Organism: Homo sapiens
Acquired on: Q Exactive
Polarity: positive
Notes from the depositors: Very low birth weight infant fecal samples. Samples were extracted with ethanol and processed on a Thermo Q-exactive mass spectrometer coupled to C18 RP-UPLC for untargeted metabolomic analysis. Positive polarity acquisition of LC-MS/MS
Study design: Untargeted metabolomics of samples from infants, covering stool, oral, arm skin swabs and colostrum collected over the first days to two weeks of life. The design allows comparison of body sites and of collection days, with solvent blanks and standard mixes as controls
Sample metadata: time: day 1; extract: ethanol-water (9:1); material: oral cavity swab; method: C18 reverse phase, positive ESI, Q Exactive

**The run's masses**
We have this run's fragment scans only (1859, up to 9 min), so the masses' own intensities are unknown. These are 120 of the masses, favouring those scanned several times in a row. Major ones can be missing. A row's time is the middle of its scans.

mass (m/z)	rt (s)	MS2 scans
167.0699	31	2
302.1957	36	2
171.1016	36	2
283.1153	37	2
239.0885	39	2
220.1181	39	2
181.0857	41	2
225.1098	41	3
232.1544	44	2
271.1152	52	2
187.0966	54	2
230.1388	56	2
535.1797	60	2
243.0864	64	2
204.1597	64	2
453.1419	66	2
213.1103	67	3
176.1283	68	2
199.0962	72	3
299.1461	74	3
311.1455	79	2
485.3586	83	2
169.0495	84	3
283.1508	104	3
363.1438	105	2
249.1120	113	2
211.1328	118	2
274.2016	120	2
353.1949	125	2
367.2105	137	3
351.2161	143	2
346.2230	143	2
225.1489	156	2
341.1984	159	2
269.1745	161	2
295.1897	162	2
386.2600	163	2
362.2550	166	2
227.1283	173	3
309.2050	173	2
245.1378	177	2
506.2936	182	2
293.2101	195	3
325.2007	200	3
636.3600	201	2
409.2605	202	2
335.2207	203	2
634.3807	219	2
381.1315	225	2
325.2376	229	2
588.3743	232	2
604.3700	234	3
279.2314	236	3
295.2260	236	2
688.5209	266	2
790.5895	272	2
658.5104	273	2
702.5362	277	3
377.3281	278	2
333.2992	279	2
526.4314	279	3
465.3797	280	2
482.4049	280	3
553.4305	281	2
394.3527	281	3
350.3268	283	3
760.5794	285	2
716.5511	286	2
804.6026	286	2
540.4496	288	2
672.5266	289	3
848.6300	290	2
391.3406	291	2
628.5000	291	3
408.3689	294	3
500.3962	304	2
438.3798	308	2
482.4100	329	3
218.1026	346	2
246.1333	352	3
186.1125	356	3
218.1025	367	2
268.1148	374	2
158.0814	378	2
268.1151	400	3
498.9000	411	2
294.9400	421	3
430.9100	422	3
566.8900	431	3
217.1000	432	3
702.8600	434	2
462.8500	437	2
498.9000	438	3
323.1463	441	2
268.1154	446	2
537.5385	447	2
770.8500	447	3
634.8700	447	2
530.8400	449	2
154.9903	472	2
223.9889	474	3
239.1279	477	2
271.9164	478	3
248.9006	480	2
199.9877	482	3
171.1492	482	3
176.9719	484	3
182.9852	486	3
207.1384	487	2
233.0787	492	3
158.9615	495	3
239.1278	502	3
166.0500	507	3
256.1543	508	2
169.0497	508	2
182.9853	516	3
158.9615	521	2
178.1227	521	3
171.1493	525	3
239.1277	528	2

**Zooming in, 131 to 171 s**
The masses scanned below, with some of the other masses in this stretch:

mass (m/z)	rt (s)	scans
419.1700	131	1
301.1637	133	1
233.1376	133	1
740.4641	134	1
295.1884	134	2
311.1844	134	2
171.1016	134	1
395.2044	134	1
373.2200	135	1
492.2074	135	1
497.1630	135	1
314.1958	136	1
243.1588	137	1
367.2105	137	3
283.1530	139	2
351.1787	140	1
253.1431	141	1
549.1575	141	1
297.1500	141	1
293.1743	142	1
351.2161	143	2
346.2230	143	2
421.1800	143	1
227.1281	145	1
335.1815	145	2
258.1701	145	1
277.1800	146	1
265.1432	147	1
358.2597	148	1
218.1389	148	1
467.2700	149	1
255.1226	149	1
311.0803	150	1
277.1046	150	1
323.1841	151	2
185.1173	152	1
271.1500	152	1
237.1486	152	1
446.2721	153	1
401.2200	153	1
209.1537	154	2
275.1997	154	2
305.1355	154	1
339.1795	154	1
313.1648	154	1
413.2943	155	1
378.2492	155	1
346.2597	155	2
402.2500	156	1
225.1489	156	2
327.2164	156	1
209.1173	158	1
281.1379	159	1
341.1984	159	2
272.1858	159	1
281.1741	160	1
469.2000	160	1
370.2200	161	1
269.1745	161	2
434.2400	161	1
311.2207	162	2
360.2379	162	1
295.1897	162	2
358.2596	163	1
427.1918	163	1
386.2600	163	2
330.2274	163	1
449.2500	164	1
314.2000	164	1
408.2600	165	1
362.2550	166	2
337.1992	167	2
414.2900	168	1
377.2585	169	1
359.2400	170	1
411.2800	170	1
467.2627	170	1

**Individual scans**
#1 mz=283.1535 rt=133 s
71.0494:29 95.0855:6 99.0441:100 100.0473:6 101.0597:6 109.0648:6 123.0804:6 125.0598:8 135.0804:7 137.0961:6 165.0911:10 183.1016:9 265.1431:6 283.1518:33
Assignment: Composition C15H23O5+; not identified further.
Peak assignments: 71.0494 C4H7O+ | 95.0855 C7H11+ (C8H12O5 lost) | 99.0441 C5H7O2+ (C10H16O3 lost) | 101.0597 C5H9O2+ (C10H14O3 lost) | 109.0648 C7H9O+ (C8H14O4 lost) | 125.0598 C7H9O2+ (C8H14O3 lost) | 137.0961 C9H13O+ (C6H10O4 lost) | 165.0911 C10H13O2+ (C5H10O3 lost) | 183.1016 C10H15O3+ (C5H8O2 lost) | 265.1431 C15H21O4+ (H2O lost) | 283.1518 C15H23O5+ precursor
Candidates for C15H22O5 [M+H]+, with the chance of each: 2,5,8,11,14-Pentadecanepentone, CC(=O)CCC(=O)CCC(=O)CCC(=O)CCC(C)=O 6% | 4,4-bis(2-oxopropyl)nonane-2,5,8-trione, CC(=O)CCC(=O)C(CC(C)=O)(CC(C)=O)CC(C)=O 6% | none of these 88%

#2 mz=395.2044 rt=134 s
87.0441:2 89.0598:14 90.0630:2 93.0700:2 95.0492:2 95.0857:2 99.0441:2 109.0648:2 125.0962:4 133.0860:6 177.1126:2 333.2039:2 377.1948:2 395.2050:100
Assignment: Best ion formula, uncertain: C19H32NaO7+. Another ion of the same compound would help confirm this.
Peak assignments: 87.0441 C4H7O2+ | 89.0598 C4H9O2+ | 93.0700 C7H9+ | 95.0492 C6H7O+ | 95.0857 C7H11+ | 99.0441 C5H7O2+ | 109.0648 C7H9O+ | 133.0860 C6H13O3+ | 177.1126 C8H17O4+ | 333.2039 C18H30NaO4+ (CH2O3 lost) | 377.1948 C19H30NaO6+ (H2O lost) | 395.2050 C19H32NaO7+ precursor

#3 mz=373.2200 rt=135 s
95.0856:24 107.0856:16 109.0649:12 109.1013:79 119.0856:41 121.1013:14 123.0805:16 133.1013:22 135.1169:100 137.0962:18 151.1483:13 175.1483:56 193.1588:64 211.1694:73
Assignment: Likely formula C19H32O7 ([M+H]+, ion C19H33O7+). Class: Fatty Acyls.
Peak assignments: 95.0856 C7H11+ | 107.0856 C8H11+ | 109.0649 C7H9O+ | 109.1013 C8H13+ | 119.0856 C9H11+ | 121.1013 C9H13+ | 133.1013 C10H13+ | 135.1169 C10H15+ | 137.0962 C9H13O+ | 151.1483 C11H19+ | 175.1483 C13H19+ (C6H14O7 lost) | 193.1588 C13H21O+ (C6H12O6 lost) | 211.1694 C13H23O2+ (C6H10O5 lost)
Candidates for C19H32O7 [M+H]+, with the chance of each: CC1=CC(=O)CC(C)(C)C1CCC(C)OC1OC(CO)C(O)C(O)C1O 12% | none of these 88%

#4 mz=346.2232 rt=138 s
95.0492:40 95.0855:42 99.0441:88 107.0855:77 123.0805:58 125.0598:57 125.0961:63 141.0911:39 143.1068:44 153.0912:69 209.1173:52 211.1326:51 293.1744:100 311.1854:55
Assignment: Likely formula C17H28O6 ([M+NH4]+, ion C17H32NO6+).
Peak assignments: 95.0492 C6H7O+ | 95.0855 C7H11+ | 99.0441 C5H7O2+ | 107.0855 C8H11+ | 125.0598 C7H9O2+ | 141.0911 C8H13O2+ | 143.1068 C8H15O2+ | 153.0912 C9H13O2+ (C8H19NO4 lost) | 211.1326 C12H19O3+ (C5H13NO3 lost) | 293.1744 C17H25O4+ (2 H2O + NH3 lost) | 311.1854 C17H27O5+ (H2O + NH3 lost)

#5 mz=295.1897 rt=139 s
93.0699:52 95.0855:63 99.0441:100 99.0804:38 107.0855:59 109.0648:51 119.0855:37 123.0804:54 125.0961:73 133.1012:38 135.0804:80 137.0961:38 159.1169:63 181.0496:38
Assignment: Likely formula C17H26O4 ([M+H]+, ion C17H27O4+).
Peak assignments: 93.0699 C7H9+ | 95.0855 C7H11+ | 99.0441 C5H7O2+ (C12H20O2 lost) | 99.0804 C6H11O+ (C11H16O3 lost) | 107.0855 C8H11+ (C9H16O4 lost) | 109.0648 C7H9O+ (C10H18O3 lost) | 119.0855 C9H11+ (C8H16O4 lost) | 133.1012 C10H13+ (C7H14O4 lost) | 137.0961 C9H13O+ (C8H14O3 lost) | 159.1169 C12H15+ (C5H12O4 lost) | 181.0496 C9H9O4+ (C8H18 lost)

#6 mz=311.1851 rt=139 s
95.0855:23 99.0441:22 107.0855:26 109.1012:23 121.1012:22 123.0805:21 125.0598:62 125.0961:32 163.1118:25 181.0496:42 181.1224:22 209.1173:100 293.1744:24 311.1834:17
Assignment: Composition C17H27O5+; not identified further. Another ion of the same compound would help confirm this.
Peak assignments: 95.0855 C7H11+ | 99.0441 C5H7O2+ | 107.0855 C8H11+ | 109.1012 C8H13+ | 121.1012 C9H13+ (C8H14O5 lost) | 125.0598 C7H9O2+ (C10H18O3 lost) | 163.1118 C11H15O+ (C6H12O4 lost) | 181.0496 C9H9O4+ (C8H18O lost) | 181.1224 C11H17O2+ (C6H10O3 lost) | 209.1173 C12H17O3+ (C5H10O2 lost) | 293.1744 C17H25O4+ (H2O lost) | 311.1834 C17H27O5+ precursor

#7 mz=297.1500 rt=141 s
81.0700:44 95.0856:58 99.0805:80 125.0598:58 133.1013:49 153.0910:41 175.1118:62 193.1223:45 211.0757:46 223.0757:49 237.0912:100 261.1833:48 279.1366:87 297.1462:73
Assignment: Candidate ion formulas, none certain: C19H21O3+, score 0.73. If C19H21O3+: assigned product ions: 279.1366 C19H19O2+, 237.0912 C16H13O2+, 223.0757 C15H11O2+, 211.0757 C14H11O2+, 193.1223 C12H17O2+, 175.1118 C12H15O+, 153.0910 C9H13O2+, 133.1013 C10H13+, 125.0598 C7H9O2+, 99.0805 C6H11O+, 95.0856 C7H11+, 81.0700 C6H9+. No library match.

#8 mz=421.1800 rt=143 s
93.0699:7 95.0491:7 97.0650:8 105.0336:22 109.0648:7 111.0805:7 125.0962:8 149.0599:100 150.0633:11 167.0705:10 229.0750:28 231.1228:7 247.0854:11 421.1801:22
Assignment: By mass alone: 93.0699 C7H9+. Candidate ion formulas, none certain: C17H29N2O10+, score 0.19. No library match.

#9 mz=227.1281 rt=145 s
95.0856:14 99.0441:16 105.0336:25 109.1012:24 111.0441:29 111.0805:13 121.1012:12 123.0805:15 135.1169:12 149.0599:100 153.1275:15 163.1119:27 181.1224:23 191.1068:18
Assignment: Composition C12H19O4+; not identified further.
Peak assignments: 95.0856 C7H11+ (C5H8O4 lost) | 99.0441 C5H7O2+ (C7H12O2 lost) | 105.0336 C7H5O+ | 109.1012 C8H13+ (C4H6O4 lost) | 111.0441 C6H7O2+ (C6H12O2 lost) | 111.0805 C7H11O+ (C5H8O3 lost) | 121.1012 C9H13+ (C3H6O4 lost) | 135.1169 C10H15+ (C2H4O4 lost) | 149.0599 C9H9O2+ | 153.1275 C10H17O+ (C2H2O3 lost) | 163.1119 C11H15O+ (CH2O2 + H2O lost) | 181.1224 C11H17O2+ (CH2O2 lost) | 191.1068 C12H15O2+ (2 H2O lost)

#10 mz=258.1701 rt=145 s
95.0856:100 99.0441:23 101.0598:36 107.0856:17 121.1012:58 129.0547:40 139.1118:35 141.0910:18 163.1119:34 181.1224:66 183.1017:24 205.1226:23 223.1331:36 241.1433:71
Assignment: Composition C13H24NO4+; not identified further.
Peak assignments: 95.0856 C7H11+ (C6H13NO4 lost) | 99.0441 C5H7O2+ (C8H17NO2 lost) | 101.0598 C5H9O2+ (C8H15NO2 lost) | 107.0856 C8H11+ (C5H13NO4 lost) | 121.1012 C9H13+ (C4H11NO4 lost) | 129.0547 C6H9O3+ (C7H15NO lost) | 139.1118 C9H15O+ (C4H9NO3 lost) | 141.0910 C8H13O2+ (C5H11NO2 lost) | 163.1119 C11H15O+ | 181.1224 C11H17O2+ (C2H7NO2 lost) | 183.1017 C10H15O3+ (C3H9NO lost) | 205.1226 C13H17O2+ (2 H2O + NH3 lost) | 223.1331 C13H19O3+ (H2O + NH3 lost) | 241.1433 C13H21O4+ (NH3 lost)

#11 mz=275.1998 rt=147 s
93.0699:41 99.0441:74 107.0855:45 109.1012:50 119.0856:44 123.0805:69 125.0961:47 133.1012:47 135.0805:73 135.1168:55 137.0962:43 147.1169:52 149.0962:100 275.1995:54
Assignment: Composition C18H27O2+; not identified further.
Peak assignments: 93.0699 C7H9+ (C11H18O2 lost) | 99.0441 C5H7O2+ (C13H20 lost) | 107.0855 C8H11+ (C10H16O2 lost) | 109.1012 C8H13+ (C10H14O2 lost) | 119.0856 C9H11+ (C9H16O2 lost) | 133.1012 C10H13+ (C8H14O2 lost) | 135.1168 C10H15+ (C8H12O2 lost) | 137.0962 C9H13O+ (C9H14O lost) | 147.1169 C11H15+ (C7H12O2 lost) | 149.0962 C10H13O+ (C8H14O lost) | 275.1995 C18H27O2+ precursor

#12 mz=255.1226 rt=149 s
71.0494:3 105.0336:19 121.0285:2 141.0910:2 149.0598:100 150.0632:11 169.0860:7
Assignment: Likely 2-[2-(2-hydroxyethoxy)ethoxy]ethyl benzoate, O=C(OCCOCCOCCO)c1ccccc1 (C13H18O5, [M+H]+). Class: Benzene and substituted derivatives.
Peak assignments: 105.0336 C7H5O+ benzoyl | 149.0598 C9H9O2+ (*CCOC(=O)c1ccccc1) | 169.0860 C9H13O3+ (C4H6O2 lost)
Candidates for C13H18O5 [M+H]+, with the chance of each: 2-[2-(2-hydroxyethoxy)ethoxy]ethyl benzoate, O=C(OCCOCCOCCO)c1ccccc1 79% | none of these 21%

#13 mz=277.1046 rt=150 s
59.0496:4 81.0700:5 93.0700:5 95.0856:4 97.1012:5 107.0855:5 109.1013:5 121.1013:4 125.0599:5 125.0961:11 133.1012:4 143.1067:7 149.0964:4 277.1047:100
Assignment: Comes out with scan 12, and the two masses fit one molecule, C13H18O5, as [M+H]+ there and [M+Na]+ here. So this ion is probably C13H18NaO5+.
Peak assignments: 59.0496 C3H7O+ | 81.0700 C6H9+ (C7H9NaO5 lost) | 93.0700 C7H9+ (C6H9NaO5 lost) | 95.0856 C7H11+ (C6H7NaO5 lost) | 97.1012 C7H13+ (C6H5NaO5 lost) | 107.0855 C8H11+ (C5H7NaO5 lost) | 109.1013 C8H13+ (C5H5NaO5 lost) | 121.1013 C9H13+ (C4H5NaO5 lost) | 125.0599 C7H9O2+ (C6H9NaO3 lost) | 133.1012 C10H13+ (C3H5NaO5 lost) | 143.1067 C8H15O2+ (C5H3NaO3 lost) | 149.0964 C10H13O+ (C3H5NaO4 lost) | 277.1047 C13H18NaO5+ precursor

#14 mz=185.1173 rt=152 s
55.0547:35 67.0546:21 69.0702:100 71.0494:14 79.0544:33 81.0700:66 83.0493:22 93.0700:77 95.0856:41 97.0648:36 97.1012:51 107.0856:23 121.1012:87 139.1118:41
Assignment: Likely formula C10H16O3 ([M+H]+, ion C10H17O3+).
Peak assignments: 55.0547 C4H7+ (C6H10O3 lost) | 67.0546 C5H7+ (C5H10O3 lost) | 69.0702 C5H9+ (C5H8O3 lost) | 71.0494 C4H7O+ (C6H10O2 lost) | 79.0544 C6H7+ (C4H10O3 lost) | 81.0700 C6H9+ (C4H8O3 lost) | 83.0493 C5H7O+ (C5H10O2 lost) | 93.0700 C7H9+ (C3H8O3 lost) | 95.0856 C7H11+ (C3H6O3 lost) | 97.0648 C6H9O+ (C4H8O2 lost) | 97.1012 C7H13+ (C3H4O3 lost) | 107.0856 C8H11+ (C2H6O3 lost) | 121.1012 C9H13+ (CH2O2 + H2O lost) | 139.1118 C9H15O+ (CH2O2 lost)
Candidates, with the chance of each: Sebacic acid, O=C(O)CCCCCCCCC(=O)O as [M+H-H2O]+ 18% | oxacycloundecane-2,11-dione, O=C1CCCCCCCCC(=O)O1 as [M+H]+ 3% | none of these 79%

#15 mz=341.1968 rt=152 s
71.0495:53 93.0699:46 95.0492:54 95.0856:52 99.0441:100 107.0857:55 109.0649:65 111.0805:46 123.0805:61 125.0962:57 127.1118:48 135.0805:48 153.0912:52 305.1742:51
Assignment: Composition C18H29O6+; not identified further. Another ion of the same compound would help confirm this.
Peak assignments: 71.0495 C4H7O+ | 93.0699 C7H9+ | 95.0492 C6H7O+ | 95.0856 C7H11+ | 99.0441 C5H7O2+ | 107.0857 C8H11+ | 109.0649 C7H9O+ | 111.0805 C7H11O+ | 127.1118 C8H15O+ | 153.0912 C9H13O2+ (C9H16O4 lost) | 305.1742 C18H25O4+ (2 H2O lost)

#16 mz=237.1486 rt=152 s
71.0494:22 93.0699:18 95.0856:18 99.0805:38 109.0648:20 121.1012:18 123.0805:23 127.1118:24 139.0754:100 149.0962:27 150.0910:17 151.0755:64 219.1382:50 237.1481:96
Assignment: Composition C14H21O3+; not identified further.
Peak assignments: 71.0494 C4H7O+ (C10H14O2 lost) | 93.0699 C7H9+ (C7H12O3 lost) | 95.0856 C7H11+ (C7H10O3 lost) | 99.0805 C6H11O+ (C8H10O2 lost) | 109.0648 C7H9O+ (C7H12O2 lost) | 121.1012 C9H13+ (C5H8O3 lost) | 127.1118 C8H15O+ (C6H6O2 lost) | 139.0754 C8H11O2+ (C6H10O lost) | 149.0962 C10H13O+ (C4H8O2 lost) | 151.0755 C9H11O2+ (C5H10O lost) | 219.1382 C14H19O2+ (H2O lost) | 237.1481 C14H21O3+ precursor

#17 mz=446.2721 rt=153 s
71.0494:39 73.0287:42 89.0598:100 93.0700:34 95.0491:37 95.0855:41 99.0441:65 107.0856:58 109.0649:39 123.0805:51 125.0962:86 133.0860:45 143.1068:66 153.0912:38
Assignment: Composition C22H40NO8+; not identified further.
Peak assignments: 71.0494 C4H7O+ | 73.0287 C3H5O2+ | 89.0598 C4H9O2+ | 93.0700 C7H9+ | 95.0491 C6H7O+ | 95.0855 C7H11+ | 99.0441 C5H7O2+ | 107.0856 C8H11+ | 109.0649 C7H9O+ | 133.0860 C6H13O3+ | 143.1068 C8H15O2+ | 153.0912 C9H13O2+

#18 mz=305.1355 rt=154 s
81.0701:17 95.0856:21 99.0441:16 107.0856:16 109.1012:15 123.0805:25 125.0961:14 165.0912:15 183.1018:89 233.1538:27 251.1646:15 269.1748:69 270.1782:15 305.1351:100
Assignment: Likely formula C15H22O5 ([M+Na]+, ion C15H22NaO5+).
Peak assignments: 81.0701 C6H9+ | 95.0856 C7H11+ | 99.0441 C5H7O2+ | 107.0856 C8H11+ (C7H11NaO5 lost) | 109.1012 C8H13+ (C7H9NaO5 lost) | 165.0912 C10H13O2+ (C5H9NaO3 lost) | 183.1018 C10H15O3+ (C5H7NaO2 lost) | 305.1351 C15H22NaO5+ precursor
Candidates for C15H22O5 [M+Na]+, with the chance of each: artemisinin, CC1CCC2C(C)C(=O)OC3OC4(C)CCC1C32OO4 20% | none of these 80%

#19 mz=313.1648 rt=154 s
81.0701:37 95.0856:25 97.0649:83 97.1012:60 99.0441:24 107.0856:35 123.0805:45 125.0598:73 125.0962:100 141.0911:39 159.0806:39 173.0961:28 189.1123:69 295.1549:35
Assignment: Best ion formula, uncertain: C16H25O6+.
Peak assignments: 81.0701 C6H9+ | 95.0856 C7H11+ | 97.0649 C6H9O+ | 97.1012 C7H13+ | 99.0441 C5H7O2+ | 107.0856 C8H11+ | 125.0598 C7H9O2+ (C9H16O4 lost) | 141.0911 C8H13O2+ (C8H12O4 lost) | 159.0806 C11H11O+ | 189.1123 C9H17O4+ (C7H8O2 lost) | 295.1549 C16H23O5+ (H2O lost)

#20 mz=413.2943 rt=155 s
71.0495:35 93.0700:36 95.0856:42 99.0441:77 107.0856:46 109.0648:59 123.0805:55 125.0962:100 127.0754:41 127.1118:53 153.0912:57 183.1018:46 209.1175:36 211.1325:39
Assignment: By mass alone: 107.0856 C8H11+, 95.0856 C7H11+, 93.0700 C7H9+. No formula scored well. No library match.

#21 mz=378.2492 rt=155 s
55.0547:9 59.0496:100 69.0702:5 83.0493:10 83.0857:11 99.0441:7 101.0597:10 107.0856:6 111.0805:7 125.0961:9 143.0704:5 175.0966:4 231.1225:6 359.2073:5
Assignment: Likely formula C18H32O7 ([M+NH4]+, ion C18H36NO7+).
Peak assignments: 55.0547 C4H7+ | 59.0496 C3H7O+ | 69.0702 C5H9+ | 83.0493 C5H7O+ | 83.0857 C6H11+ | 99.0441 C5H7O2+ | 101.0597 C5H9O2+ | 107.0856 C8H11+ | 111.0805 C7H11O+ | 143.0704 C7H11O3+ | 175.0966 C8H15O4+ | 231.1225 C11H19O5+ (C7H17NO2 lost)

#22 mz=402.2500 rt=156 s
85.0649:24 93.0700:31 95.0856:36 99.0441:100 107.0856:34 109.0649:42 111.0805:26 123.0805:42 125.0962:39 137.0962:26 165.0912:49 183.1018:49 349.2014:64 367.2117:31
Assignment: Likely formula C20H32O7 ([M+NH4]+, ion C20H36NO7+).
Peak assignments: 85.0649 C5H9O+ | 93.0700 C7H9+ | 95.0856 C7H11+ | 99.0441 C5H7O2+ | 107.0856 C8H11+ | 109.0649 C7H9O+ | 111.0805 C7H11O+ | 137.0962 C9H13O+ | 165.0912 C10H13O2+ | 183.1018 C10H15O3+ | 349.2014 C20H29O5+ (2 H2O + NH3 lost) | 367.2117 C20H31O6+ (H2O + NH3 lost)

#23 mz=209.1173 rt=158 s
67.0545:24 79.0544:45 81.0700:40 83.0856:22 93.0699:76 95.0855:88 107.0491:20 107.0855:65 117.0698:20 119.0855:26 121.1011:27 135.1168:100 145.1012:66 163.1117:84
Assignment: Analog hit: Dihydroactinidiolide | CC1(C)CCCC2(C)OC(=O)C=C12 | [M+H]+ | delta +27.9949 | +CO. (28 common, 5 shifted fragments) Ion C12H17O3+, neutral C12H16O3. The scaffold is a hypothesis.
Peak assignments: 67.0545 C5H7+ (C7H10O3 lost) | 79.0544 C6H7+ (C6H10O3 lost) | 81.0700 C6H9+ (C6H8O3 lost) | 93.0699 C7H9+ (C5H8O3 lost) | 95.0855 C7H11+ (C5H6O3 lost) | 107.0491 C7H7O+ (C5H10O2 lost) | 107.0855 C8H11+ (C4H6O3 lost) | 117.0698 C9H9+ (C3H8O3 lost) | 119.0855 C9H11+ (C3H6O3 lost) | 121.1011 C9H13+ (C3H4O3 lost) | 135.1168 C10H15+ (C2H2O3 lost) | 145.1012 C11H13+ (CH2O2 + H2O lost) | 163.1117 C11H15O+ (CH2O2 lost)

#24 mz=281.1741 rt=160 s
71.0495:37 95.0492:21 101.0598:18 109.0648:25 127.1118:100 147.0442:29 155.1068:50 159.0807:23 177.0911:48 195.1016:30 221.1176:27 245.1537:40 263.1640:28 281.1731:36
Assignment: Composition C16H25O4+; not identified further.
Peak assignments: 71.0495 C4H7O+ | 95.0492 C6H7O+ (C10H18O3 lost) | 101.0598 C5H9O2+ (C11H16O2 lost) | 109.0648 C7H9O+ (C9H16O3 lost) | 127.1118 C8H15O+ (C8H10O3 lost) | 147.0442 C9H7O2+ | 155.1068 C9H15O2+ (C7H10O2 lost) | 177.0911 C11H13O2+ (C5H12O2 lost) | 195.1016 C11H15O3+ (C5H10O lost) | 221.1176 C13H17O3+ (C3H8O lost) | 245.1537 C16H21O2+ (2 H2O lost) | 263.1640 C16H23O3+ (H2O lost) | 281.1731 C16H25O4+ precursor

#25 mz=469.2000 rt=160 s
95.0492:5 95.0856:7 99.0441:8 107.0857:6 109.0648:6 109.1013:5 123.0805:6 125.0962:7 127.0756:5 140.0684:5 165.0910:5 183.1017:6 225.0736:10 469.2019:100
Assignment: By mass alone: 109.1013 C8H13+, 107.0857 C8H11+, 95.0856 C7H11+. No formula scored well. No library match.

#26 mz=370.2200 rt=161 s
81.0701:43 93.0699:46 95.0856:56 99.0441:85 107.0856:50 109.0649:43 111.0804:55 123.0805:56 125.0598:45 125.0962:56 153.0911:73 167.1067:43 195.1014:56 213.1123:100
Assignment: Best ion formula, uncertain: C19H32NO6+. This scan alone may not settle the call.
Peak assignments: 81.0701 C6H9+ | 93.0699 C7H9+ | 95.0856 C7H11+ | 99.0441 C5H7O2+ | 107.0856 C8H11+ | 109.0649 C7H9O+ | 111.0804 C7H11O+ | 125.0598 C7H9O2+ | 153.0911 C9H13O2+ | 167.1067 C10H15O2+ | 195.1014 C11H15O3+ (C8H17NO3 lost) | 213.1123 C11H17O4+ (C8H15NO2 lost)

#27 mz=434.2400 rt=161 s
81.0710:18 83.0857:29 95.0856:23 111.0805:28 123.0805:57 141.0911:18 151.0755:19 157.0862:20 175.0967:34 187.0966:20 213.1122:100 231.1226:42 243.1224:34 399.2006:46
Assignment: Likely formula C20H32O9 ([M+NH4]+, ion C20H36NO9+).
Peak assignments: 81.0710 C6H9+ | 83.0857 C6H11+ | 95.0856 C7H11+ | 111.0805 C7H11O+ | 141.0911 C8H13O2+ | 151.0755 C9H11O2+ | 157.0862 C8H13O3+ | 175.0967 C8H15O4+ | 187.0966 C9H15O4+ | 213.1122 C11H17O4+ | 231.1226 C11H19O5+ | 243.1224 C12H19O5+ (C8H17NO4 lost) | 399.2006 C20H31O8+ (H2O + NH3 lost)

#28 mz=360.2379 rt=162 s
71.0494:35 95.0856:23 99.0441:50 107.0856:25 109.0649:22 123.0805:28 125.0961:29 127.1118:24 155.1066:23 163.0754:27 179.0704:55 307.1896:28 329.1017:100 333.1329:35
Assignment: Likely formula C18H30O6 ([M+NH4]+, ion C18H34NO6+).
Peak assignments: 71.0494 C4H7O+ | 95.0856 C7H11+ | 99.0441 C5H7O2+ | 107.0856 C8H11+ | 109.0649 C7H9O+ | 127.1118 C8H15O+ | 155.1066 C9H15O2+ | 163.0754 C10H11O2+ | 179.0704 C10H11O3+ | 307.1896 C18H27O4+ (2 H2O + NH3 lost)

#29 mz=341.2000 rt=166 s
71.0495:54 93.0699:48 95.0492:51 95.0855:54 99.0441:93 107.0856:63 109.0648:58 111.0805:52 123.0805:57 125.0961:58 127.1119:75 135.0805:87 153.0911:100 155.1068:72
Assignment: By mass alone: 107.0856 C8H11+, 95.0855 C7H11+, 93.0699 C7H9+. No formula scored well. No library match.

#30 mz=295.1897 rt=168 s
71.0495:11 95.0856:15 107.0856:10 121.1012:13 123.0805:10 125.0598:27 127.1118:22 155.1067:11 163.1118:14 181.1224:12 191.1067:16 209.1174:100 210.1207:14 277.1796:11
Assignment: Likely formula C17H26O4 ([M+H]+, ion C17H27O4+).
Peak assignments: 71.0495 C4H7O+ | 95.0856 C7H11+ | 107.0856 C8H11+ (C9H16O4 lost) | 121.1012 C9H13+ (C8H14O4 lost) | 125.0598 C7H9O2+ (C10H18O2 lost) | 127.1118 C8H15O+ (C9H12O3 lost) | 155.1067 C9H15O2+ (C8H12O2 lost) | 163.1118 C11H15O+ (C6H12O3 lost) | 181.1224 C11H17O2+ (C6H10O2 lost) | 191.1067 C12H15O2+ (C5H12O2 lost) | 209.1174 C12H17O3+ (C5H10O lost) | 277.1796 C17H25O3+ (H2O lost)

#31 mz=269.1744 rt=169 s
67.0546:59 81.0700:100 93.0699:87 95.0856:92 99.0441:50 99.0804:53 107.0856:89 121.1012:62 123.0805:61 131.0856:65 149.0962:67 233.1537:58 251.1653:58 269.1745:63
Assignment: Composition C15H25O4+; not identified further.
Peak assignments: 67.0546 C5H7+ | 81.0700 C6H9+ (C9H16O4 lost) | 93.0699 C7H9+ (C8H16O4 lost) | 95.0856 C7H11+ (C8H14O4 lost) | 99.0441 C5H7O2+ (C10H18O2 lost) | 99.0804 C6H11O+ (C9H14O3 lost) | 107.0856 C8H11+ (C7H14O4 lost) | 121.1012 C9H13+ (C6H12O4 lost) | 131.0856 C10H11+ | 149.0962 C10H13O+ (C5H12O3 lost) | 233.1537 C15H21O2+ (2 H2O lost) | 251.1653 C15H23O3+ (H2O lost) | 269.1745 C15H25O4+ precursor

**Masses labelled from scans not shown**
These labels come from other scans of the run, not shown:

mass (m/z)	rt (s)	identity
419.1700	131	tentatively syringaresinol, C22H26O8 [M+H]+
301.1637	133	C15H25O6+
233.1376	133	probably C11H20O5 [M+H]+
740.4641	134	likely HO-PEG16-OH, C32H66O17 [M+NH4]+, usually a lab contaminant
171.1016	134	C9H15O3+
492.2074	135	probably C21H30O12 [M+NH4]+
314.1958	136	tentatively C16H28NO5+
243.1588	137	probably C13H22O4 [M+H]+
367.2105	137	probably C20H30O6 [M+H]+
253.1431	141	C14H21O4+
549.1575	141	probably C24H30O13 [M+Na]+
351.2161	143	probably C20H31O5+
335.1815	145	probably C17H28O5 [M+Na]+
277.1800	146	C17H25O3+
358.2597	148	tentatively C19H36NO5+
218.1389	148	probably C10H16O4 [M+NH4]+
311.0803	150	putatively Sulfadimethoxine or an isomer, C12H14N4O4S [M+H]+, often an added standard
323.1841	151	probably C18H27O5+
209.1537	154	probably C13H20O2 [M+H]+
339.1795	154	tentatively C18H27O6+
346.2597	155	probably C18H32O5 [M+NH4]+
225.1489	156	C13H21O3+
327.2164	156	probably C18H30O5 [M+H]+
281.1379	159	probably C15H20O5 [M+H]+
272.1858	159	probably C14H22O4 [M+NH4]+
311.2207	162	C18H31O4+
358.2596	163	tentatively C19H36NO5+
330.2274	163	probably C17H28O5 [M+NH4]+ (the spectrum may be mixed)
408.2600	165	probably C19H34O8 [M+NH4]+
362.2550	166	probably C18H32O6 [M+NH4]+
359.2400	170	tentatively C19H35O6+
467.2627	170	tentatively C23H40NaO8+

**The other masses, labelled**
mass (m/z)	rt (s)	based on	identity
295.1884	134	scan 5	probably C17H26O4 [M+H]+
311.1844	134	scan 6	probably C17H27O5+
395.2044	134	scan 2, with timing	probably [M+Na]+ of the molecule that gives 373.2200 (C19H32O7)
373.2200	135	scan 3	probably C19H32O7 [M+H]+
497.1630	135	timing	probably [M+Na]+ of the molecule that gives 492.2074 (C21H30O12)
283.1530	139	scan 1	C15H23O5+
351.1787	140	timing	probably [M+Na]+ of the molecule that gives 346.2230 (C17H28O6)
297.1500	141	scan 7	no label
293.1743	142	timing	probably [M+H-2H2O]+ of the molecule that gives 346.2230 (C17H28O6)
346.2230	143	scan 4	probably C17H28O6 [M+NH4]+
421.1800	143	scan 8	no label
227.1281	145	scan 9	C12H19O4+
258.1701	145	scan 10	C13H24NO4+
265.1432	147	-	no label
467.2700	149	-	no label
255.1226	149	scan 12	likely 2-[2-(2-hydroxyethoxy)ethoxy]ethyl benzoate, C13H18O5 [M+H]+, usually a lab contaminant
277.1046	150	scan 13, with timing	probably [M+Na]+ of the molecule that gives 255.1226 (likely 2-[2-(2-hydroxyethoxy)ethoxy]ethyl benzoate), usually a lab contaminant
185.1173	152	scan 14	probably C10H16O3 [M+H]+
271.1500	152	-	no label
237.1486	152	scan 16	C14H21O3+
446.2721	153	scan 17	C22H40NO8+
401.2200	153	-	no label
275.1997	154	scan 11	C18H27O2+
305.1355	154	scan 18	probably C15H22O5 [M+Na]+
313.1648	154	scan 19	tentatively C16H25O6+
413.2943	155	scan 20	no label
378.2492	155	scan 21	probably C18H32O7 [M+NH4]+
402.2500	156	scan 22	probably C20H32O7 [M+NH4]+
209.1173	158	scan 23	probably C12H16O3 [M+H]+
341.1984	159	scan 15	probably C18H29O6+
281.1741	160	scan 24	C16H25O4+
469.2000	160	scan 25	no label
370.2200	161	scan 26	tentatively C19H32NO6+
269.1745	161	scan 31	C15H25O4+
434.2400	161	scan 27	probably C20H32O9 [M+NH4]+
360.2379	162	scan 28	probably C18H30O6 [M+NH4]+
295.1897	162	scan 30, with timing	probably [M+H-H2O]+ of the molecule that gives 330.2274 (C17H28O5)
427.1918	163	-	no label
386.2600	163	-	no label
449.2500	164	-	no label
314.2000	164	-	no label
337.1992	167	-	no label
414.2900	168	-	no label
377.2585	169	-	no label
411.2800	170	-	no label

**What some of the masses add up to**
- At 135 s, 2 masses probably come from one molecule, C19H32O7: 373.2200 [M+H]+ and 395.2044 [M+Na]+.
- At 135 s, 2 masses probably come from one molecule, C21H30O12: 492.2074 [M+NH4]+ and 497.1630 [M+Na]+.
- At 143 s, 3 masses probably come from one molecule, C17H28O6: 346.2230 [M+NH4]+, 351.1787 [M+Na]+ and 293.1743 [M+H-2H2O]+.
- At 149 s, 2 masses probably come from one molecule, likely 2-[2-(2-hydroxyethoxy)ethoxy]ethyl benzoate (C13H18O5), usually a lab contaminant: 255.1226 [M+H]+ and 277.1046 [M+Na]+.
- At 163 s, 2 masses probably come from one molecule, C17H28O5: 330.2274 [M+NH4]+ and 295.1897 [M+H-H2O]+.